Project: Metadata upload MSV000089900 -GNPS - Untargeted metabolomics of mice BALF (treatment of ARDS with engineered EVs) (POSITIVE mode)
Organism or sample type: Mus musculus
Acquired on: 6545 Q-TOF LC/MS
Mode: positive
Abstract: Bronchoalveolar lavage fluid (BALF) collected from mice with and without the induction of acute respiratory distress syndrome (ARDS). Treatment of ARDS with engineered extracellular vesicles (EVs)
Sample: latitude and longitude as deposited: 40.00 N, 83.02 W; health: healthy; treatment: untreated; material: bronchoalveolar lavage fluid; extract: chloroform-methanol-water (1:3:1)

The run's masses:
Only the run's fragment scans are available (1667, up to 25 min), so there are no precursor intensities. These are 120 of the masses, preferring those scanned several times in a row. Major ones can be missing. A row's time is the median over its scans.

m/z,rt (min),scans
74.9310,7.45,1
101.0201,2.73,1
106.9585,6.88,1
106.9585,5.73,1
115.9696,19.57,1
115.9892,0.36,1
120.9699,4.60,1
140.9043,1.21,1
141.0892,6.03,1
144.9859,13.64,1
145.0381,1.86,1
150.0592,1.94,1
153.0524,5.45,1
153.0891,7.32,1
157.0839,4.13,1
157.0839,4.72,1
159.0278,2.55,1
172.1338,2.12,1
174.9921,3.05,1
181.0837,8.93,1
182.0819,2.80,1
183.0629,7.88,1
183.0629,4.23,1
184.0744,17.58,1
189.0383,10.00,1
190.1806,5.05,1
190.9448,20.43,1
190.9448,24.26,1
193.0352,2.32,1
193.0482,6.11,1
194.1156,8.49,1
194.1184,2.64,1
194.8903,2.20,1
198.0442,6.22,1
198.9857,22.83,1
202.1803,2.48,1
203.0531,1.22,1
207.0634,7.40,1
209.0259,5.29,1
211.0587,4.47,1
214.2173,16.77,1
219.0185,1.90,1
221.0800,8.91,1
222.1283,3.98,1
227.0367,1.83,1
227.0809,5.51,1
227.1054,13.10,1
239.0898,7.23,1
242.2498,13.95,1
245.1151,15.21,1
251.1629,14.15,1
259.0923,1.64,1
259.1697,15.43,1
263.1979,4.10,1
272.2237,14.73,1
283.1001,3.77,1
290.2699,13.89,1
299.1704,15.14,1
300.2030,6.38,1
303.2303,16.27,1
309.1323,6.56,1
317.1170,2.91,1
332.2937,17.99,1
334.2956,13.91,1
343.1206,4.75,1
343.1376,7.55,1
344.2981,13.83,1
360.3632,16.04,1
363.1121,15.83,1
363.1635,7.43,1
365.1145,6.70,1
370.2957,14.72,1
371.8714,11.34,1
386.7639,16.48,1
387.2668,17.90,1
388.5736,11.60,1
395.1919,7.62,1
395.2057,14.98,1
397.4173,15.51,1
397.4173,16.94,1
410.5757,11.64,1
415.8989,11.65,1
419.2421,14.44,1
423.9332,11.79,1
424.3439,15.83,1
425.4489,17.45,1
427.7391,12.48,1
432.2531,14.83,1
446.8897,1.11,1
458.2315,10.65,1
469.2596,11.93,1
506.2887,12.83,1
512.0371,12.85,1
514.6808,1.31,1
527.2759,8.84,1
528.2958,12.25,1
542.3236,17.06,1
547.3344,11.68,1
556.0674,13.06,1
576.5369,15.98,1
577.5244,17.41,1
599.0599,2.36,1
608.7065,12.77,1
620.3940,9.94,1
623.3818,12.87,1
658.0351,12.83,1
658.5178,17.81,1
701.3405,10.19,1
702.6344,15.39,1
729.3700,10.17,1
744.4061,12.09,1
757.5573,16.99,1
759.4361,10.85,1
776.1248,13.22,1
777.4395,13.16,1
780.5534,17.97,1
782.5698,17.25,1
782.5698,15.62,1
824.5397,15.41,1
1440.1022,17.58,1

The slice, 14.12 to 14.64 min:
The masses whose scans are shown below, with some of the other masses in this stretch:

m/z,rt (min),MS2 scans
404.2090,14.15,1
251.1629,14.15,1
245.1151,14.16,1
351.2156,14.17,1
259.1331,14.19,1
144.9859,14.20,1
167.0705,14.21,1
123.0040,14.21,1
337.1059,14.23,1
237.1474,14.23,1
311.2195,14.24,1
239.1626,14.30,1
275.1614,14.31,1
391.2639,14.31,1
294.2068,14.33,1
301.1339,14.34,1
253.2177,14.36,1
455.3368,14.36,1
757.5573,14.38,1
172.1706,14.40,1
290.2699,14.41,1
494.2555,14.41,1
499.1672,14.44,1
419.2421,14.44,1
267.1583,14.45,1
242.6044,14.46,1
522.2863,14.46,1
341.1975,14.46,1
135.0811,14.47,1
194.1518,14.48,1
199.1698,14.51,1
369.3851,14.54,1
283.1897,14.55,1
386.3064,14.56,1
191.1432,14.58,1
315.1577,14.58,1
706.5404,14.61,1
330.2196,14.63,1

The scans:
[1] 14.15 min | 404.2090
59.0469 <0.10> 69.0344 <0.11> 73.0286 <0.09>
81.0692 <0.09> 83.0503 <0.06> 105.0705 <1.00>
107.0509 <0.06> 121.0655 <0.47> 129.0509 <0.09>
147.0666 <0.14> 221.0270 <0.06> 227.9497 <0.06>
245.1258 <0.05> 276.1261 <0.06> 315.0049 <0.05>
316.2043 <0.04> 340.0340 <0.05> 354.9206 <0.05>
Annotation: Likely formula C22H26O6 ([M+NH4]+, ion C22H30NO6+). Confidence 0.91.
Annotated peaks: 147.0666 = C6H11O4+; 121.0655 = C8H9O+; 105.0705 = C8H9+; 83.0503 = C5H7O+; 81.0692 = C6H9+; 73.0286 = C3H5O2+; 69.0344 = C4H5O+
Candidates for C22H26O6 [M+NH4]+, with the chance of each: Cc1ccc(C2OC3COC(c4ccc(C)cc4)OC3C(C(O)CO)O2)cc1: 27%; Cc1ccc(C2OCC(C(O)C(O)C3COC(c4ccc(C)cc4)O3)O2)cc1: 9%; Cc1ccccc1C1OC2COC(c3ccccc3C)OC2C(C(O)CO)O1: 4%; Cc1ccc(C2OCC(C3OC(c4ccc(C)cc4)OC3C(O)CO)O2)cc1: 3%; other: 57%

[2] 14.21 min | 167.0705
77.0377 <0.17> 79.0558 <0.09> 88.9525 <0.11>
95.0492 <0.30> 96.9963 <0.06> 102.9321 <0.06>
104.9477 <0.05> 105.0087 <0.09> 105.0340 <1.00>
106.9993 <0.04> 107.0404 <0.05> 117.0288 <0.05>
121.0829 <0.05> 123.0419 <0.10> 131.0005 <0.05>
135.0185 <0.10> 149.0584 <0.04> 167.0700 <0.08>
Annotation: Best ion formula, uncertain: C9H11O3+. This scan alone may not settle the call. Confidence 0.83.
Annotated peaks: 167.0700 = precursor; 105.0340 = C7H5O+ loss of C2H6O2; 95.0492 = C6H7O+ loss of C3H4O2
Candidates for C9H10O3 [M+H]+, with the chance of each: 3,5-Dimethoxybenzaldehyde, COc1cc(C=O)cc(OC)c1: 7%; 2-Hydroxyethyl benzoate, O=C(OCCO)c1ccccc1: 3%; other: 90%

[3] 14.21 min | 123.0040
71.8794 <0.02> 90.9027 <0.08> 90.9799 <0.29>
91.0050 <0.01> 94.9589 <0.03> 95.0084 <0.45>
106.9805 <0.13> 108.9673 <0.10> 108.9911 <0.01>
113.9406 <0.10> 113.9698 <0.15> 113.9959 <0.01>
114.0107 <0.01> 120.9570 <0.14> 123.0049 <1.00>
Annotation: Reads as inorganic or metal-containing ion. This scan alone may not settle the call. Confidence 0.76.

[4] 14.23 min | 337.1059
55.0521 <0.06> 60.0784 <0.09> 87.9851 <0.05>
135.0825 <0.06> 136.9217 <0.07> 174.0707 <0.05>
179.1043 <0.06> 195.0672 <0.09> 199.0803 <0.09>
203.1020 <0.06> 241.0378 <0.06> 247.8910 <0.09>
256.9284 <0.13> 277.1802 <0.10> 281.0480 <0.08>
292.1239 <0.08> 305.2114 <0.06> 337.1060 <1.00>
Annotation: Best ion formula, uncertain: C18H18NaO5+. This ion alone may not settle the call.

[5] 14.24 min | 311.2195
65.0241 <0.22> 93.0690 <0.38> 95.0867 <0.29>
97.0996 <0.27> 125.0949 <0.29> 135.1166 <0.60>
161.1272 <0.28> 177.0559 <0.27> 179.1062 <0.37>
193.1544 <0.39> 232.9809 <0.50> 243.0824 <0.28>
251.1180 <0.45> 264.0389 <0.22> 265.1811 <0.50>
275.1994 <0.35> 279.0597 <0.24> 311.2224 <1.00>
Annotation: Precursor loses 2 H2O to 275.1994.

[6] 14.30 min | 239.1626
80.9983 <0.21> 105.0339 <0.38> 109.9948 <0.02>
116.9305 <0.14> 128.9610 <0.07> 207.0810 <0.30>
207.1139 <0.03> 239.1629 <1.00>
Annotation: Best ion formula, uncertain: C12H24NaO3+. This ion alone may not settle the call.

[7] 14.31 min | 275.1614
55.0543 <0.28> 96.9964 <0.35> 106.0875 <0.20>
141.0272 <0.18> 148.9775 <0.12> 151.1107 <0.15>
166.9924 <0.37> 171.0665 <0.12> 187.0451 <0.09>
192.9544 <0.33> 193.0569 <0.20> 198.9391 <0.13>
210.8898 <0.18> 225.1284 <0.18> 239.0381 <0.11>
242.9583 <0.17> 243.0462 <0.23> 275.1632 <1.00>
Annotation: Unknown.

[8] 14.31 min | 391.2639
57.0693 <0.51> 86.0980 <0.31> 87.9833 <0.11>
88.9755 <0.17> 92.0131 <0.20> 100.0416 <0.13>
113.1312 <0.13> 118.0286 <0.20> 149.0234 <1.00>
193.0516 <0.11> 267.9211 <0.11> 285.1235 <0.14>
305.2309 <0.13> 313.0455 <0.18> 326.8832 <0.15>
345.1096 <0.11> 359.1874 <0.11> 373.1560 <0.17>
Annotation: No annotation.

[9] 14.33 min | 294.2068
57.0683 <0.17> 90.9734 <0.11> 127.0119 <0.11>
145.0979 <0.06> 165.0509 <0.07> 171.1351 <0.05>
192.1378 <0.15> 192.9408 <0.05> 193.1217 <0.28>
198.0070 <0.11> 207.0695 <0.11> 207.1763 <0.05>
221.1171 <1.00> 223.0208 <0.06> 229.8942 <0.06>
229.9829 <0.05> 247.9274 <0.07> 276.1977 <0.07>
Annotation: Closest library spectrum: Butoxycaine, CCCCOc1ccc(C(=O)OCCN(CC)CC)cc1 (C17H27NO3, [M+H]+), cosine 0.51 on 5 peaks; too weak to name it. Formula candidates: C17H28NO3+ 0.79. Under C17H28NO3+: fragments: 276.1977 C17H26NO2+, 221.1171 C13H17O3+, 207.1763 C14H23O+, 193.1217 C12H17O2+, 192.1378 C12H18NO+.

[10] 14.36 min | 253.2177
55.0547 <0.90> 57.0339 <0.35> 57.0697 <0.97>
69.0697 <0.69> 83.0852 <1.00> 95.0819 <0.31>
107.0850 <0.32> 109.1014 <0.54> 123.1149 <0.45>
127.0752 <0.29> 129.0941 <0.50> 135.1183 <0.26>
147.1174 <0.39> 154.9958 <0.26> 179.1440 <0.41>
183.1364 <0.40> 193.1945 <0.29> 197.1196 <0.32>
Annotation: The ion is C16H29O2+. Confidence 0.99.
Annotated peaks: 193.1945 = C14H25+ loss of C2H4O2; 179.1440 = C12H19O+ loss of C4H10O; 135.1183 = C10H15+; 127.0752 = C7H11O2+; 109.1014 = C8H13+; 107.0850 = C8H11+; 83.0852 = C6H11+; 69.0697 = C5H9+; 57.0697 = C4H9+; 57.0339 = C3H5O+; 55.0547 = C4H7+

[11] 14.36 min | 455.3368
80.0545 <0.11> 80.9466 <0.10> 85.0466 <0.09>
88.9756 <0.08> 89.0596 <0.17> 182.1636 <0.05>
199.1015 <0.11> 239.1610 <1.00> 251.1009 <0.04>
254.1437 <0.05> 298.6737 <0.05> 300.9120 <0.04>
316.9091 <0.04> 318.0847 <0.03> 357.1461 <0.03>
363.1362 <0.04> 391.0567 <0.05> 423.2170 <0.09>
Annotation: Best ion formula, uncertain: C24H48NaO6+. Confidence 0.59.
Annotated peaks: 239.1610 = C12H24NaO3+

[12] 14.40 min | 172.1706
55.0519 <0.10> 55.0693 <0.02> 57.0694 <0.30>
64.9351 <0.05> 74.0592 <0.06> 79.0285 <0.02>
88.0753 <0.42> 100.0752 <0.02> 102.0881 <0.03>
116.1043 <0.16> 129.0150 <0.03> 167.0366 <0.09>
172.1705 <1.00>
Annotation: Likely formula C10H21NO ([M+H]+, ion C10H22NO+). This scan alone may not settle the call. Confidence 0.92.
Annotated peaks: 172.1705 = precursor; 100.0752 = C5H10NO+ loss of C5H12; 88.0753 = C4H10NO+ loss of C6H12; 74.0592 = C3H8NO+ loss of C7H14; 57.0694 = C4H9+
Candidates for C10H21NO [M+H]+, with the chance of each: Decanamide, CCCCCCCCCC(N)=O: 30%; other: 70%

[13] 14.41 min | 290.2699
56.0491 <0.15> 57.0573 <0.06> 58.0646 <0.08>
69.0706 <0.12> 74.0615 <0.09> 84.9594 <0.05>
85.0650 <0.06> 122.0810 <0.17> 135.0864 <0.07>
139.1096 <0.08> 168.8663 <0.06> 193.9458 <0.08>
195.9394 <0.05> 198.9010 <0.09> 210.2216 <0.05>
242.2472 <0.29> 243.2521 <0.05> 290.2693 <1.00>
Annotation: Best ion formula, uncertain: C16H36NO3+. Confidence 0.80.
Annotated peaks: 290.2693 = precursor; 242.2472 = C15H32NO+ loss of CH4O2; 210.2216 = C14H28N+; 122.0810 = C4H12NO3+; 85.0650 = C5H9O+; 69.0706 = C5H9+; 58.0646 = C3H8N+; 56.0491 = C3H6N+
Candidates for C16H32O3 [M+NH4]+, with the chance of each: 16-hydroxypalmitic acid, O=C(O)CCCCCCCCCCCCCCCO: 26%; hydroxyhexadecanoate, CCCCCCCCCCCCCCC(O)C(=O)O: 6%; other: 68%

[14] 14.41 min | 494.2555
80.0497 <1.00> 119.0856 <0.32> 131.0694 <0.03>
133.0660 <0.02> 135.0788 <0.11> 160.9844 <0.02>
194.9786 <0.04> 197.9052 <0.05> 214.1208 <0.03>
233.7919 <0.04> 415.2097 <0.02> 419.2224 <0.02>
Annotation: Unknown.

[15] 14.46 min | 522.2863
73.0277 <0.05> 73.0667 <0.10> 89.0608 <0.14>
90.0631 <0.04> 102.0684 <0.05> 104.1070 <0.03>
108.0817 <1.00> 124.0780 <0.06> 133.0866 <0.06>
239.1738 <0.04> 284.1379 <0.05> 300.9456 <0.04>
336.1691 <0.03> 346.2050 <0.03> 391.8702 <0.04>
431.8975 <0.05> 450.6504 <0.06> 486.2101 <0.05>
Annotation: No confident match or formula.

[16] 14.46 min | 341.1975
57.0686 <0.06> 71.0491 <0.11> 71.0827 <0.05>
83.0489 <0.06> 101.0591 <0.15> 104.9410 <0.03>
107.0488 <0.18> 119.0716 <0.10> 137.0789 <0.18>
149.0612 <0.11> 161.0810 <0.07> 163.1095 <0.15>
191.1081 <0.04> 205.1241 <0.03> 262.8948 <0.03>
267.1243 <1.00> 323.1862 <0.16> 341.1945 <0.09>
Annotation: Likely formula C18H28O6 ([M+H]+, ion C18H29O6+). Confidence 0.96.
Annotated peaks: 341.1945 = precursor; 323.1862 = C18H27O5+ loss of H2O; 267.1243 = C14H19O5+ loss of C4H10O; 191.1081 = C12H15O2+; 161.0810 = C7H13O4+; 149.0612 = C9H9O2+; 119.0716 = C5H11O3+; 107.0488 = C7H7O+; 101.0591 = C5H9O2+; 83.0489 = C5H7O+; 71.0491 = C4H7O+
Candidates for C18H28O6 [M+H]+, with the chance of each: CC(C)(C)c1cc(CCC(=O)OCC(CO)(CO)CO)ccc1O (in silico): 21%; other: 79%

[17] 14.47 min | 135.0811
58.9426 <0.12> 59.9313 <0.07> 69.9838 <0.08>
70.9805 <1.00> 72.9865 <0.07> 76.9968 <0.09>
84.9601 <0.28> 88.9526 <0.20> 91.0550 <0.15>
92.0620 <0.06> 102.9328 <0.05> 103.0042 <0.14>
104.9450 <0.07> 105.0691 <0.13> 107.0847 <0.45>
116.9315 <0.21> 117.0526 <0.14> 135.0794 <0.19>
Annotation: Best ion formula, uncertain: C9H11O+. This spectrum alone may not be enough to confirm it. Some main peaks are unassigned, so the spectrum may be mixed.

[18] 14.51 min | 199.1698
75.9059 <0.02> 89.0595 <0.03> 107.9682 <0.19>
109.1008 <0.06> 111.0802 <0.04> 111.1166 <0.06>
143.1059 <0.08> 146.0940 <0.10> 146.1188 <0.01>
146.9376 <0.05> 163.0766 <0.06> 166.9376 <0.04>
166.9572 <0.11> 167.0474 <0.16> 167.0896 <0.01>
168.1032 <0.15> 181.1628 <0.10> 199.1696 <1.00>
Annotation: Likely formula C12H22O2 ([M+H]+, ion C12H23O2+).

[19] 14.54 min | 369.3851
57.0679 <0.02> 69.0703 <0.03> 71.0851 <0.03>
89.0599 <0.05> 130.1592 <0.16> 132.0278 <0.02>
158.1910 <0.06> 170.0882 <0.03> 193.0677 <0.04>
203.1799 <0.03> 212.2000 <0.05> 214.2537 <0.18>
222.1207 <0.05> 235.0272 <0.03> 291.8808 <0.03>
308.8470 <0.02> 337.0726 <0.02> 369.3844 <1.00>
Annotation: Best ion formula, uncertain: C23H49N2O+. Confidence 0.84.
Annotated peaks: 369.3844 = precursor; 214.2537 = C14H32N+; 158.1910 = C10H24N+; 130.1592 = C8H20N+; 71.0851 = C5H11+; 69.0703 = C5H9+

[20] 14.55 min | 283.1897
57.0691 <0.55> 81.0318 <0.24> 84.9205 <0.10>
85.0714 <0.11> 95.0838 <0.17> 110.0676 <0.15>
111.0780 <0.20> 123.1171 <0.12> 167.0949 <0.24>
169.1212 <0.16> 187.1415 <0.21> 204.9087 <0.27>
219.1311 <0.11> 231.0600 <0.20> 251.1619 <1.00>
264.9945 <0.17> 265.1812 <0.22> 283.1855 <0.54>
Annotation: Formula candidates: C14H28NaO4+ 0.11. Precursor loses CH4O to 251.1619.

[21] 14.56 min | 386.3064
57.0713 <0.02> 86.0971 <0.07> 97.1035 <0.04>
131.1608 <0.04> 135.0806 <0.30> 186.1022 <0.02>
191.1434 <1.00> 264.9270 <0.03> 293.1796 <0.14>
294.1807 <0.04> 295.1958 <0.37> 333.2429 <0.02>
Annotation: Formula candidates: C25H40NO2+ 0.59. The first would be C25H39NO2 as [M+H]+. Under C25H40NO2+: assigned ions: 191.1434 C13H19O+, 135.0806 C9H11O+, 86.0971 C5H12N+.

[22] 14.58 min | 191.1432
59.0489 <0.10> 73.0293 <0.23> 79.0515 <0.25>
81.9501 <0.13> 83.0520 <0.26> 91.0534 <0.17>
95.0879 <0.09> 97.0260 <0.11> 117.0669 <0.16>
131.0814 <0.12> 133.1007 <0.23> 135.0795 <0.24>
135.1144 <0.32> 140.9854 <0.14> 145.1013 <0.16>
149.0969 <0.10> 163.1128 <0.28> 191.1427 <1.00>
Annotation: The ion is C13H19O+.

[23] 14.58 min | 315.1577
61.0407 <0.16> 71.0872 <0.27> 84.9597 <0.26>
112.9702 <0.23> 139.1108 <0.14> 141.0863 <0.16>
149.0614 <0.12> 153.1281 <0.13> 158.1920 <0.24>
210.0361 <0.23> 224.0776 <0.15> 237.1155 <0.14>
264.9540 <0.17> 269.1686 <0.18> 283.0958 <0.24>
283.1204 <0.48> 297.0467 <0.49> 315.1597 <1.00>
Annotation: Unassigned.

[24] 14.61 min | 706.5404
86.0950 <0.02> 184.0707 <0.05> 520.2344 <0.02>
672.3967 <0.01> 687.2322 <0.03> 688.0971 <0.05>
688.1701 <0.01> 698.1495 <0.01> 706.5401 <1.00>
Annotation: Best ion formula, uncertain: C38H77NO8P+.

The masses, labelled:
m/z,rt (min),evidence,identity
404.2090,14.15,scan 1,probably C22H26O6 [M+NH4]+
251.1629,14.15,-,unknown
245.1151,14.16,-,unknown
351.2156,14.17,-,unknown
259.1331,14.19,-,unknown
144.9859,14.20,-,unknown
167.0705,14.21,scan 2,tentatively C9H11O3+
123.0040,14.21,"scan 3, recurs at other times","probably an inorganic or metal-containing ion (perhaps background, or a peak's tail)"
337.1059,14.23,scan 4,tentatively C18H18NaO5+
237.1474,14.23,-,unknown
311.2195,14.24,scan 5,unknown
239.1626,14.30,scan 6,tentatively C12H24NaO3+
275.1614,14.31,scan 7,unknown
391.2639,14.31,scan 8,unknown
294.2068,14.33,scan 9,unknown
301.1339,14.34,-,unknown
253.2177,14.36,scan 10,C16H29O2+
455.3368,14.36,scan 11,tentatively C24H48NaO6+
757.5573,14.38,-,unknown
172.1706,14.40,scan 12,probably C10H21NO [M+H]+
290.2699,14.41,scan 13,tentatively C16H36NO3+
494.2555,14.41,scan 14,unknown
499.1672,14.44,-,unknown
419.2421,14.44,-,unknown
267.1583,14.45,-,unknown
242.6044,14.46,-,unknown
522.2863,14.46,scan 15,unknown
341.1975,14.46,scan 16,probably C18H28O6 [M+H]+
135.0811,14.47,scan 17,tentatively C9H11O+ (the spectrum may be mixed)
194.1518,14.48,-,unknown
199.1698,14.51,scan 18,probably C12H22O2 [M+H]+
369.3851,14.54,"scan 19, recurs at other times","tentatively C23H49N2O+ (perhaps background, or a peak's tail)"
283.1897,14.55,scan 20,unknown
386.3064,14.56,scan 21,unknown
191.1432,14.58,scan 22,probably C13H19O+
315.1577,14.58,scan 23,unknown
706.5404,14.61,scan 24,tentatively C38H77NO8P+
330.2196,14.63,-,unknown